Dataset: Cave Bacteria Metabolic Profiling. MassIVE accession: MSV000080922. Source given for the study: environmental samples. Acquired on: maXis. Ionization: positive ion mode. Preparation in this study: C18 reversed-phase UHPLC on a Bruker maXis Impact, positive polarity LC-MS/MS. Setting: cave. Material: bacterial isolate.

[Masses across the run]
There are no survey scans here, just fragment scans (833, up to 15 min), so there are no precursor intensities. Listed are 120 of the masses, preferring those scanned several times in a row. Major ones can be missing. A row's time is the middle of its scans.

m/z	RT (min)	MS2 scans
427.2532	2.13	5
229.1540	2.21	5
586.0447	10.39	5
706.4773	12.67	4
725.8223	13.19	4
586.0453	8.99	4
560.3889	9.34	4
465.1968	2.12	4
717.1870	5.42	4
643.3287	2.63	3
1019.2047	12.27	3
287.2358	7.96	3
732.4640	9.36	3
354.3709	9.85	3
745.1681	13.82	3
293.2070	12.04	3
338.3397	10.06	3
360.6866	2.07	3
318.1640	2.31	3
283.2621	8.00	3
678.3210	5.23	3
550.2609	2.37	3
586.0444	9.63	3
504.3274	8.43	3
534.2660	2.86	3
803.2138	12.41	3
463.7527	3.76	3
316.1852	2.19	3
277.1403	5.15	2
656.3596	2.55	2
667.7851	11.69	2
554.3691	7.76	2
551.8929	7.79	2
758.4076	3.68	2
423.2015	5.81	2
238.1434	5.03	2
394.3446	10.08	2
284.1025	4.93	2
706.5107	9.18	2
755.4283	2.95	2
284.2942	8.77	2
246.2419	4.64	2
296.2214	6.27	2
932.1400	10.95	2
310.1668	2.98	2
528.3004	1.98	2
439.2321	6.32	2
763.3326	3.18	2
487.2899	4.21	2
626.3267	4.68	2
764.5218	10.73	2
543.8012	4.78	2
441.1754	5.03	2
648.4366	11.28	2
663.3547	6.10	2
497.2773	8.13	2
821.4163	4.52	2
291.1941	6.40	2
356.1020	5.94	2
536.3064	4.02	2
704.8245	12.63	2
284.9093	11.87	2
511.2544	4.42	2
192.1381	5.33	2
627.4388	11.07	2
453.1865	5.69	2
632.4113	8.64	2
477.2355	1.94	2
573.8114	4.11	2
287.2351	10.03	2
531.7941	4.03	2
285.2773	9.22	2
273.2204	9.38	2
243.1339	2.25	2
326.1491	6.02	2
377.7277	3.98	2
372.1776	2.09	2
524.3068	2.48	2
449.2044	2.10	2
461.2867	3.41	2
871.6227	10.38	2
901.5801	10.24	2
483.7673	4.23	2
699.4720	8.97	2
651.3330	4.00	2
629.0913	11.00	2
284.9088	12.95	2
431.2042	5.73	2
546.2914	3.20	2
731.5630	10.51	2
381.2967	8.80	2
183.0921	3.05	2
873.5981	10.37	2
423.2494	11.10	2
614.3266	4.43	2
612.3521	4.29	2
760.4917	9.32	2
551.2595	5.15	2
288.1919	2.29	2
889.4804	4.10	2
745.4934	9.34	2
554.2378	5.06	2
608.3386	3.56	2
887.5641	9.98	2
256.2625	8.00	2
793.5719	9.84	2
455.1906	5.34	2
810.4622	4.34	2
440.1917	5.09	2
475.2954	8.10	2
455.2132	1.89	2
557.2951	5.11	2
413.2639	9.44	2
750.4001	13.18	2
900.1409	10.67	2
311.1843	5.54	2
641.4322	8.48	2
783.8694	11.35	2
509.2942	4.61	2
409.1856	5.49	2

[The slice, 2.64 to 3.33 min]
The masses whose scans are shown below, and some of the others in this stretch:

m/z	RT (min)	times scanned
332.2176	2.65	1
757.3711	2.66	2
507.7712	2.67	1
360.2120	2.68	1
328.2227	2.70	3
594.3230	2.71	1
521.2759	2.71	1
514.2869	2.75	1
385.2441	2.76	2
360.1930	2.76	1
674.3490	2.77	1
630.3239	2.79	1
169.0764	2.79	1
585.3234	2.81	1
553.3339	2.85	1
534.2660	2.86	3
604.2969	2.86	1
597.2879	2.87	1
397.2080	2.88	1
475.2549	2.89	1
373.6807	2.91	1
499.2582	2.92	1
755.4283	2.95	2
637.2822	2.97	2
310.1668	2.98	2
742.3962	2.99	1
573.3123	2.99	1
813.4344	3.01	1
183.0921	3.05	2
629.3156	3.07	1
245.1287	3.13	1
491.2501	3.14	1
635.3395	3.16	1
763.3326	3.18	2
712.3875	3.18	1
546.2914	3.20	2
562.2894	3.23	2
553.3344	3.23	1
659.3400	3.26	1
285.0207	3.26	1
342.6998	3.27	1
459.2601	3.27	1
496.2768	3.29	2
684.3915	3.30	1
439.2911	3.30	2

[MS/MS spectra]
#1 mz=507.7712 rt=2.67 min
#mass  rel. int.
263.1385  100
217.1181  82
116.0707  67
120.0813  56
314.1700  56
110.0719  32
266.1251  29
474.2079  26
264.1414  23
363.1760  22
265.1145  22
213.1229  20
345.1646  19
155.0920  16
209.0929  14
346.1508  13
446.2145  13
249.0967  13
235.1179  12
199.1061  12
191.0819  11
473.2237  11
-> Low-mass fragments fit 116.0707 C5H10NO2+. No confident formula. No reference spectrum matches.

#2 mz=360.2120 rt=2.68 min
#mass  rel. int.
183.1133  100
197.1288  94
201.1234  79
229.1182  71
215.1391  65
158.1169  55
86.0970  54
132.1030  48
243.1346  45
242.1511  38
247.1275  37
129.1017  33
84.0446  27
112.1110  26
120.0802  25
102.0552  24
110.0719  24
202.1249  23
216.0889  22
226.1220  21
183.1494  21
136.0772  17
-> Best ion formula, uncertain: C16H30N3O6+. Estimated probability 0.60.
Possible structures for C16H29N3O6 [M+H]+ (probability):
  Leu-Glu-Val, CC(C)CC(N)C(=O)NC(CCC(=O)O)C(=O)NC(C(=O)O)C(C)C, p=0.14
  Ile-Glu-Val, CCC(C)C(N)C(=O)NC(CCC(=O)O)C(=O)NC(C(=O)O)C(C)C, p=0.09
  Glu-Val-Leu, CC(C)CC(NC(=O)C(NC(=O)C(N)CCC(=O)O)C(C)C)C(=O)O, p=0.05
  Val-Glu-Ile, CCC(C)C(NC(=O)C(CCC(=O)O)NC(=O)C(N)C(C)C)C(=O)O, p=0.05
  Glu-Ile-Val, CCC(C)C(NC(=O)C(N)CCC(=O)O)C(=O)NC(C(=O)O)C(C)C, p=0.04
  something else, p=0.63
Peak formulas, by exact mass:
  247.1275 C10H19N2O5+ (loss of C6H11NO)
  243.1346 C11H19N2O4+ (loss of C5H11NO2)
  242.1511 C11H20N3O3+ (loss of C5H10O3)
  229.1182 C10H17N2O4+ (loss of C6H13NO2)
  226.1220 C15H16NO+
  216.0889 C9H14NO5+ (loss of C7H16N2O)
  215.1391 C10H19N2O3+ (loss of C6H11NO3)
  201.1234 C9H17N2O3+ (loss of C7H13NO3)
  197.1288 C10H17N2O2+ (loss of C6H13NO4)
  183.1494 C10H19N2O+ (loss of C6H11NO5)
  183.1133 C9H15N2O2+ (loss of C7H15NO4)
  158.1169 C8H16NO2+
  136.0772 C8H10NO+
  132.1030 C6H14NO2+
  129.1017 C6H13N2O+
  120.0802 C8H10N+
  112.1110 C7H14N+
  110.0719 C5H8N3+
  102.0552 C4H8NO2+
  86.0970 C5H12N+
  84.0446 C4H6NO+

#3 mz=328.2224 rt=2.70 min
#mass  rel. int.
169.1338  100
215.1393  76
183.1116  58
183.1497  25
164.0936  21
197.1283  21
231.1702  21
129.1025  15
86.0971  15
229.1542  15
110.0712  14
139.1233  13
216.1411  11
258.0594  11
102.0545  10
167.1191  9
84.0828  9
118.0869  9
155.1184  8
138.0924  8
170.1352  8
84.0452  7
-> Best ion formula, uncertain: C16H30N3O4+. Estimated probability 0.68.
Peak formulas, by exact mass:
  231.1702 C11H23N2O3+ (loss of C5H7NO)
  229.1542 C11H21N2O3+ (loss of C5H9NO)
  215.1393 C10H19N2O3+ (loss of C6H11NO)
  197.1283 C10H17N2O2+ (loss of C6H13NO2)
  183.1497 C10H19N2O+ (loss of C6H11NO3)
  183.1116 C9H15N2O2+ (loss of C7H15NO2)
  169.1338 C9H17N2O+ (loss of C7H13NO3)
  167.1191 C9H15N2O+ (loss of C7H15NO3)
  164.0936 C6H14NO4+ (loss of C10H16N2)
  155.1184 C8H15N2O+ (loss of C8H15NO3)
  139.1233 C8H15N2+ (loss of C8H15NO4)
  138.0924 C8H12NO+ (loss of C8H18N2O3)
  129.1025 C6H13N2O+ (loss of C10H17NO3)
  118.0869 C5H12NO2+
  110.0712 C5H8N3+
  102.0545 C4H8NO2+
  86.0971 C5H12N+
  84.0452 C4H6NO+

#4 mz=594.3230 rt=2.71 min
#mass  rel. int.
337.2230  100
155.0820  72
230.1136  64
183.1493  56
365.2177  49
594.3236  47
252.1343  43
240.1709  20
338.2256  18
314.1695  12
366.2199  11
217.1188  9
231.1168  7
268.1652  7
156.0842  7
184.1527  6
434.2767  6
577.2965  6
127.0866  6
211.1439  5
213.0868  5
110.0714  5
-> [M+H]+ of C27H43N7O8; a weak lead is CCC(C)C(NC(=O)C1CCCN1C(=O)CNC(=O)C1CCCN1)C(=O)N1CCCC1C(=O)NC(CC(N)=O)C(=O)O or something close to it. Estimated probability 0.68.
Peak formulas, by exact mass:
  594.3236 precursor
  577.2965 C27H41N6O8+ (loss of NH3)
  268.1652 C13H22N3O3+
  252.1343 C12H18N3O3+
  240.1709 C12H22N3O2+
  211.1439 C11H19N2O2+
  183.1493 C10H19N2O+
  155.0820 C7H11N2O2+
  127.0866 C6H11N2O+
  110.0714 C5H8N3+

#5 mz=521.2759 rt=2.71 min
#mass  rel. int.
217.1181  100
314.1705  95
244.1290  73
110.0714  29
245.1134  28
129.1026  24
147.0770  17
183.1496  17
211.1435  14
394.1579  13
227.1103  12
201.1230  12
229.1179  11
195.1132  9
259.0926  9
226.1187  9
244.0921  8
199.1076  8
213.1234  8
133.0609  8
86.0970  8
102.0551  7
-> Low-mass fragments fit 102.0551 C4H8NO2+, 86.0970 C5H12N+. No confident formula. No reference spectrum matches.

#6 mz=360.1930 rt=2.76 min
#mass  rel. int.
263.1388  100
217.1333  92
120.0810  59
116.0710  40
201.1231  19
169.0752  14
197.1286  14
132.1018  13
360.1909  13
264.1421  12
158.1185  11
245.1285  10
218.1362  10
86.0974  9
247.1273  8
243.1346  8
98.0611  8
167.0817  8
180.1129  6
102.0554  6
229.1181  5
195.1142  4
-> [M+H]+ of C19H25N3O4; a weak lead is Pro-Phe-Pro, O=C(NC(Cc1ccccc1)C(=O)N1CCCC1C(=O)O)C1CCCN1 or something close to it. Estimated probability 0.54. Class: Polypeptides.
Peak formulas, by exact mass:
  360.1909 precursor
  263.1388 C14H19N2O3+ (loss of C5H7NO)
  245.1285 C14H17N2O2+ (loss of C5H9NO2)
  243.1346 C11H19N2O4+ (loss of C8H7N)
  229.1181 C10H17N2O4+ (loss of C9H9N)
  217.1333 C13H17N2O+ (loss of C6H9NO3)
  201.1231 C9H17N2O3+ (loss of C10H9NO)
  197.1286 C10H17N2O2+ (loss of C9H9NO2)
  195.1142 C10H15N2O2+ (loss of C9H11NO2)
  180.1129 C9H14N3O+ (loss of C10H12O3)
  169.0752 C11H9N2+ (loss of C8H17NO4)
  167.0817 C8H11N2O2+ (loss of C11H15NO2)
  158.1185 C8H16NO2+
  132.1018 C6H14NO2+
  120.0810 C8H10N+
  116.0710 C5H10NO2+
  102.0554 C4H8NO2+
  98.0611 C5H8NO+
  86.0974 C5H12N+

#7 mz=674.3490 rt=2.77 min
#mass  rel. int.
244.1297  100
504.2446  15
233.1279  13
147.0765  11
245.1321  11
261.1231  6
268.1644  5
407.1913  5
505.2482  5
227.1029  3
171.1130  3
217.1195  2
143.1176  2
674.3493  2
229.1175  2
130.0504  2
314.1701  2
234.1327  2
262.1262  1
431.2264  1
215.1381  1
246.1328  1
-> [M+H]+ of C32H47N7O9; a weak lead is CC(N)C(=O)NC(C(=O)N1CCCC1C(=O)NC(Cc1ccc(O)cc1)C(=O)N1CCCC1C(=O)NC(CCC(N)=O)C(=O)O)C(C)C or something close to it. Estimated probability 0.51.
Peak formulas, by exact mass:
  674.3493 precursor
  261.1231 C14H17N2O3+
  233.1279 C13H17N2O2+
  147.0765 C5H11N2O3+

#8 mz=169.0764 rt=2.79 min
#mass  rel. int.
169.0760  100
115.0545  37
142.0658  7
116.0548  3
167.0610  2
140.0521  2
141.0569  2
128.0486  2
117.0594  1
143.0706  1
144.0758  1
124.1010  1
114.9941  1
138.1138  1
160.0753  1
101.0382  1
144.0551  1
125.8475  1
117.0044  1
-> [M+H]+ of C11H8N2; best candidate, uncertain: Norharman, c1ccc2c(c1)[nH]c1cnccc12. Estimated probability 0.58. Class: Indoles and derivatives.
Possible structures for C11H8N2 [M+H]+ (probability):
  Norharman, c1ccc2c(c1)[nH]c1cnccc12, p=0.58
  5-Carboline, c1ccc2c(c1)[nH]c1ccncc12, p=0.05
  something else, p=0.37
Peak formulas, by exact mass:
  169.0760 precursor
  142.0658 C10H8N+ (loss of HCN)
  128.0486 C9H6N+ (loss of C2H3N)
  115.0545 C9H7+ (loss of C2H2N2)

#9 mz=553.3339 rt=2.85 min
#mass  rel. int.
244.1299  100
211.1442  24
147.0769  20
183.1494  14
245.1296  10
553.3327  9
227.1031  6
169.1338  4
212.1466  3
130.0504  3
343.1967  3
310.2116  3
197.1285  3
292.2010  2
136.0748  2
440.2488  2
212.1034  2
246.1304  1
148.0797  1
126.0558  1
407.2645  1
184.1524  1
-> [M+H]+ of C26H44N6O7; a weak lead is CC(C)CC(N)C(=O)N1CCCC1C(=O)NC(C(=O)N1CCCC1C(=O)NC(CCC(N)=O)C(=O)O)C(C)C or something close to it. Estimated probability 0.54.
Peak formulas, by exact mass:
  553.3327 precursor
  245.1296 C14H17N2O2+
  244.1299 C10H18N3O4+
  211.1442 C11H19N2O2+
  183.1494 C10H19N2O+
  147.0769 C5H11N2O3+

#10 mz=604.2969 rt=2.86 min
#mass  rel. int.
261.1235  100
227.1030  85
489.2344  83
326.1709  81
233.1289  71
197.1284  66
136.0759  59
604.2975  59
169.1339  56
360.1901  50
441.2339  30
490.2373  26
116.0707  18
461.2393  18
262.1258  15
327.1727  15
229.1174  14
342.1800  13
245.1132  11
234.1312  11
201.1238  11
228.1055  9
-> Likely beta-casochemotide-1, CC(C)C(NC(=O)C1CCCN1C(=O)C(N)Cc1ccc(O)cc1)C(=O)NC(CCC(=O)O)C(=O)N1CCCC1C(=O)O or a close isomer (C29H41N5O9, [M+H]+). Estimated probability 0.74. Class: Polypeptides.
Peak formulas, by exact mass:
  604.2975 precursor
  489.2344 C24H33N4O7+ (loss of C5H9NO2)
  261.1235 C14H17N2O3+
  245.1132 C10H17N2O5+
  233.1289 C13H17N2O2+
  229.1174 C10H17N2O4+
  227.1030 C10H15N2O4+
  201.1238 C9H17N2O3+
  197.1284 C10H17N2O2+
  169.1339 C9H17N2O+
  136.0759 C8H10NO+
  116.0707 C5H10NO2+

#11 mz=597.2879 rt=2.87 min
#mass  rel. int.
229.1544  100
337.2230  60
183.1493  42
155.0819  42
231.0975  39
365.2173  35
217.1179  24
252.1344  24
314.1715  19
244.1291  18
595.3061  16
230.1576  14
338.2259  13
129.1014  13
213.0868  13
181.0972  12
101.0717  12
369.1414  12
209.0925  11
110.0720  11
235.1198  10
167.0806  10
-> C26H41N6O10+; most likely C26H40N6O10 as [M+H]+. No structure assigned. Estimated probability 0.77.
Peak formulas, by exact mass:
  369.1414 C15H21N4O7+
  252.1344 C12H18N3O3+
  244.1291 C10H18N3O4+
  229.1544 C11H21N2O3+
  209.0925 C10H13N2O3+
  183.1493 C10H19N2O+
  181.0972 C9H13N2O2+
  167.0806 C8H11N2O2+
  155.0819 C7H11N2O2+
  129.1014 C6H13N2O+
  110.0720 C5H8N3+
  101.0717 C4H9N2O+

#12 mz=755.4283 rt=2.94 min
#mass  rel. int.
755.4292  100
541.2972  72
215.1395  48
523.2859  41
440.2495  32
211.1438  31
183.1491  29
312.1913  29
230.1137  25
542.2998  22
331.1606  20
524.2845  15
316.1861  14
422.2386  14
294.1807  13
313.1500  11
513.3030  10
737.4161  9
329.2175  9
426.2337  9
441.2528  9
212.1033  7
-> Mass differences fit H2O to 737.4161. Tentative formulas, best first: C45H59N2O8+ 0.14; C38H63N2O13+ 0.09. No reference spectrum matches.

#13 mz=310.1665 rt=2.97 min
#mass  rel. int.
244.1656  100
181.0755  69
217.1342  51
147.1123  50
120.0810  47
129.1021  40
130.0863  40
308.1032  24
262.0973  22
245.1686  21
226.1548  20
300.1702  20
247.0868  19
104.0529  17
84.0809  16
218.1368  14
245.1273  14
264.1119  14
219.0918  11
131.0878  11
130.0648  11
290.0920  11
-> Low-mass fragments fit 84.0809 C5H10N+. Possible markers: 84.0809 (lysine or pipecolate immonium). No confident formula. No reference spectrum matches.

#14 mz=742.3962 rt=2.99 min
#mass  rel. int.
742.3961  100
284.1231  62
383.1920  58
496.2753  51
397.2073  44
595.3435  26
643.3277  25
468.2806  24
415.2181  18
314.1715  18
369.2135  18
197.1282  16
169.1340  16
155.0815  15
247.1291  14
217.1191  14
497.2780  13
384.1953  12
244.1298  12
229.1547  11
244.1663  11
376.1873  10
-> [M+H]+ of C33H55N7O12; a weak lead is CCC(C)C(NC(=O)C(CCC(=O)O)NC(=O)CNC(=O)C1CCCN1C(=O)C(N)C(C)C)C(=O)NC(C(=O)NC(CCC(=O)O)C(=O)O)C(C)C or something close to it. Estimated probability 0.60.
Peak formulas, by exact mass:
  742.3961 precursor
  643.3277 C28H47N6O11+ (loss of C5H9NO)
  244.1663 C11H22N3O3+
  229.1547 C11H21N2O3+
  197.1282 C10H17N2O2+
  169.1340 C9H17N2O+
  155.0815 C7H11N2O2+

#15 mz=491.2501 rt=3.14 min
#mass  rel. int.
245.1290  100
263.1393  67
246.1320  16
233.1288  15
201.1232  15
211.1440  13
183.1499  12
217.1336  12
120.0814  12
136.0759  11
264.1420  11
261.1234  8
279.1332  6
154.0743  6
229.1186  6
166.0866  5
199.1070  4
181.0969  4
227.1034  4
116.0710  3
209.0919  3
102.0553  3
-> C24H35N4O7+; most likely C24H34N4O7 as [M+H]+. No structure assigned. Estimated probability 0.93. Class: Carboxylic acids and derivatives. A better scan would help confirm this.
Possible structures for C24H34N4O7 [M+H]+ (probability):
  CCC(C)C(NC(=O)C(N)CC(=O)O)C(=O)N1CCCC1C(=O)NC(Cc1ccccc1)C(=O)O, p=0.12
  CC(C)C(NC(=O)C(N)CCC(=O)O)C(=O)N1CCCC1C(=O)NC(Cc1ccccc1)C(=O)O (in silico), p=0.11
  something else, p=0.77
Peak formulas, by exact mass:
  263.1393 C14H19N2O3+
  261.1234 C14H17N2O3+
  245.1290 C14H17N2O2+
  233.1288 C13H17N2O2+
  229.1186 C10H17N2O4+
  217.1336 C13H17N2O+
  211.1440 C11H19N2O2+
  201.1232 C9H17N2O3+
  183.1499 C10H19N2O+
  166.0866 C9H12NO2+
  136.0759 C8H10NO+
  120.0814 C8H10N+

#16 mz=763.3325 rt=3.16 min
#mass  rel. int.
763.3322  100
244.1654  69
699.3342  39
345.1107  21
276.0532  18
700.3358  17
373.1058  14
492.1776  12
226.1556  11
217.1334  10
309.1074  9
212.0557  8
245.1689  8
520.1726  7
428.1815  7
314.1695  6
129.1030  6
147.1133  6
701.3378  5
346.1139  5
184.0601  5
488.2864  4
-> Best ion formula, uncertain: C35H51N6O11S+. Estimated probability 0.59.
Peak formulas, by exact mass:
  763.3322 precursor
  244.1654 C11H22N3O3+
  226.1556 C11H20N3O2+
  217.1334 C13H17N2O+
  147.1133 C6H15N2O2+
  129.1030 C6H13N2O+

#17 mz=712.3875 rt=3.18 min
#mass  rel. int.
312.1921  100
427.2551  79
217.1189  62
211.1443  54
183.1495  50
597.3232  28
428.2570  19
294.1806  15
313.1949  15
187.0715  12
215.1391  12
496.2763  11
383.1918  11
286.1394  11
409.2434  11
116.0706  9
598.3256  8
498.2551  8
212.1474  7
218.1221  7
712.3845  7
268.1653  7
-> Best ion formula, uncertain: C32H54N7O11+. Estimated probability 0.59.
Peak formulas, by exact mass:
  712.3845 precursor
  268.1653 C13H22N3O3+
  215.1391 C10H19N2O3+
  211.1443 C11H19N2O2+
  183.1495 C10H19N2O+
  116.0706 C5H10NO2+

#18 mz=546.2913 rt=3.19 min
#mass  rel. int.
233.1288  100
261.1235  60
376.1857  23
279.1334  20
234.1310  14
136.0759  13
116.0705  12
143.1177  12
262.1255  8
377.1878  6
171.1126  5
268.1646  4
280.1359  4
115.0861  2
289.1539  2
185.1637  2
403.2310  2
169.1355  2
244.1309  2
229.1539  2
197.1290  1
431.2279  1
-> [M+H]+ of C27H39N5O7; a weak lead is CC(N)C(=O)NC(C(=O)N1CCCC1C(=O)NC(Cc1ccc(O)cc1)C(=O)N1CCCC1C(=O)O)C(C)C or something close to it. Estimated probability 0.64. Class: Polypeptides.
Peak formulas, by exact mass:
  261.1235 C14H17N2O3+
  233.1288 C13H17N2O2+
  171.1126 C8H15N2O2+
  143.1177 C7H15N2O+
  136.0759 C8H10NO+
  116.0705 C5H10NO2+

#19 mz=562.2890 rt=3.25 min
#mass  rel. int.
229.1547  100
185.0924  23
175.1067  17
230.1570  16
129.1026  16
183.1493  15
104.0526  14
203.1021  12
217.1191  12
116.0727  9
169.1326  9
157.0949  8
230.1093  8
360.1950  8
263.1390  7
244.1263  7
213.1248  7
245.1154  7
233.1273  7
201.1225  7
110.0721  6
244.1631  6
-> C24H44N5O8S+; most likely C24H43N5O8S as [M+H]+. No structure assigned. A better scan would help confirm this. Estimated probability 0.85.
Peak formulas, by exact mass:
  263.1390 C14H19N2O3+
  244.1631 C11H22N3O3+
  244.1263 C5H18N5O6+
  229.1547 C11H21N2O3+
  217.1191 C9H17N2O4+
  213.1248 C10H17N2O3+
  203.1021 C8H15N2O4+
  201.1225 C9H17N2O3+
  185.0924 C8H13N2O3+
  183.1493 C10H19N2O+
  175.1067 C7H15N2O3+
  169.1326 C9H17N2O+
  129.1026 C6H13N2O+
  110.0721 C5H8N3+
  104.0526 C4H10NS+

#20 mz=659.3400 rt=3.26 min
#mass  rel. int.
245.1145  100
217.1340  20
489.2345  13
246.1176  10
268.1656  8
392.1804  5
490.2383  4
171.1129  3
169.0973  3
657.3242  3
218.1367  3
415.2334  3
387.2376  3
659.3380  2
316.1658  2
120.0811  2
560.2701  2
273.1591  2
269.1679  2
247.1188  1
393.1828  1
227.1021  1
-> Likely CC(NC(=O)C(N)C(C)C)C(=O)N1CCCC1C(=O)NC(Cc1ccccc1)C(=O)N1CCCC1C(=O)NC(CCC(=O)O)C(=O)O or a close isomer (C32H46N6O9, [M+H]+). Estimated probability 0.80. Class: Carboxylic acids and derivatives.
Peak formulas, by exact mass:
  659.3380 precursor
  268.1656 C13H22N3O3+
  217.1340 C13H17N2O+

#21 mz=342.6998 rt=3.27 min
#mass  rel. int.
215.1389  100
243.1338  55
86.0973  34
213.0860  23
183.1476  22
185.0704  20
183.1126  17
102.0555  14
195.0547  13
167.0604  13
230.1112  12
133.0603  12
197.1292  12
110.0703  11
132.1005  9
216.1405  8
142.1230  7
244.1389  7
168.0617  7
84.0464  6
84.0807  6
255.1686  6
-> Low-mass fragments fit 102.0555 C4H8NO2+, 86.0973 C5H12N+, 84.0807 C5H10N+. Possible markers: 86.0973 (leucine or isoleucine immonium). No confident formula. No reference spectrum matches.

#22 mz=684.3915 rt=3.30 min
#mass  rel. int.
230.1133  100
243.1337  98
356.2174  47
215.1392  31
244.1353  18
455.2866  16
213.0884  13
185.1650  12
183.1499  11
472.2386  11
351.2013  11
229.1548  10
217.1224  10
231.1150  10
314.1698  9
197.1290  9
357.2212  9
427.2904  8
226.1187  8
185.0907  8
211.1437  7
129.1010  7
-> C31H54N7O10+; most likely C31H53N7O10 as [M+H]+. No structure assigned. Estimated probability 0.90. Class: Carboxylic acids and derivatives.
Peak formulas, by exact mass:
  229.1548 C11H21N2O3+
  226.1187 C10H16N3O3+
  217.1224 C14H17O2+
  215.1392 C10H19N2O3+
  211.1437 C11H19N2O2+
  197.1290 C10H17N2O2+
  185.1650 C10H21N2O+
  183.1499 C10H19N2O+

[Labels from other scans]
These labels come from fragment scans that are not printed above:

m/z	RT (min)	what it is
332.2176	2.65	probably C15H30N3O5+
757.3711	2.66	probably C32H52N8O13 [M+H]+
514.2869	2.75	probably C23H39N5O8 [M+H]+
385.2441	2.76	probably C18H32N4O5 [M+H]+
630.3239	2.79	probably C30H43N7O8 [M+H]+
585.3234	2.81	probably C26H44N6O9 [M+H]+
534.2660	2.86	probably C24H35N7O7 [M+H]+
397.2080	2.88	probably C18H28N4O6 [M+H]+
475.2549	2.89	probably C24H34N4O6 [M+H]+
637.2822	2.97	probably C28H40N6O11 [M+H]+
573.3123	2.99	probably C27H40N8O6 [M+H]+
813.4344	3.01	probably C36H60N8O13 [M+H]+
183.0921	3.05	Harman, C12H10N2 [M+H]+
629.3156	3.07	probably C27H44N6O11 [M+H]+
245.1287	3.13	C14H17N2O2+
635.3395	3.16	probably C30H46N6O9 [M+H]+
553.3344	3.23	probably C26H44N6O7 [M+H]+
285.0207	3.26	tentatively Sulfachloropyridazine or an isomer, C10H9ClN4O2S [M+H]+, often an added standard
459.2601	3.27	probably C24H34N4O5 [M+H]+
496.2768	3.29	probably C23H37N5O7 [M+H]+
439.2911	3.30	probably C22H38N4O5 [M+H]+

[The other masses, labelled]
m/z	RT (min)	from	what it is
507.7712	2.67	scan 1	no label
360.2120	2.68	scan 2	tentatively C16H30N3O6+
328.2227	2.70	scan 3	tentatively C16H30N3O4+
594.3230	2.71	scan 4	tentatively CCC(C)C(NC(=O)C1CCCN1C(=O)CNC(=O)C1CCCN1)C(=O)N1CCCC1C(=O)NC(CC(N)=O)C(=O)O or an isomer, C27H43N7O8 [M+H]+
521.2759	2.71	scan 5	no label
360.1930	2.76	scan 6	tentatively Pro-Phe-Pro or an isomer, C19H25N3O4 [M+H]+
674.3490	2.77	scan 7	tentatively CC(N)C(=O)NC(C(=O)N1CCCC1C(=O)NC(Cc1ccc(O)cc1)C(=O)N1CCCC1C(=O)NC(CCC(N)=O)C(=O)O)C(C)C or an isomer, C32H47N7O9 [M+H]+
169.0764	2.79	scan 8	tentatively Norharman, C11H8N2 [M+H]+
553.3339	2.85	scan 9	tentatively CC(C)CC(N)C(=O)N1CCCC1C(=O)NC(C(=O)N1CCCC1C(=O)NC(CCC(N)=O)C(=O)O)C(C)C or an isomer, C26H44N6O7 [M+H]+
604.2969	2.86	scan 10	likely beta-casochemotide-1 or an isomer, C29H41N5O9 [M+H]+
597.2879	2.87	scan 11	probably C26H40N6O10 [M+H]+
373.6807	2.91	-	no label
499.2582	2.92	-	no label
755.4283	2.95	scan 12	no label
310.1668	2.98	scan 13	no label
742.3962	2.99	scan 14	tentatively CCC(C)C(NC(=O)C(CCC(=O)O)NC(=O)CNC(=O)C1CCCN1C(=O)C(N)C(C)C)C(=O)NC(C(=O)NC(CCC(=O)O)C(=O)O)C(C)C or an isomer, C33H55N7O12 [M+H]+
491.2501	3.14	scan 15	probably C24H34N4O7 [M+H]+
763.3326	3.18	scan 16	tentatively C35H51N6O11S+
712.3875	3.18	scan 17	tentatively C32H54N7O11+
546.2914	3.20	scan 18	tentatively CC(N)C(=O)NC(C(=O)N1CCCC1C(=O)NC(Cc1ccc(O)cc1)C(=O)N1CCCC1C(=O)O)C(C)C or an isomer, C27H39N5O7 [M+H]+
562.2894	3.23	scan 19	probably C24H43N5O8S [M+H]+
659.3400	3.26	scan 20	likely CC(NC(=O)C(N)C(C)C)C(=O)N1CCCC1C(=O)NC(Cc1ccccc1)C(=O)N1CCCC1C(=O)NC(CCC(=O)O)C(=O)O or an isomer, C32H46N6O9 [M+H]+
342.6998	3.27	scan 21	no label
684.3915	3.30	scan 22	probably C31H53N7O10 [M+H]+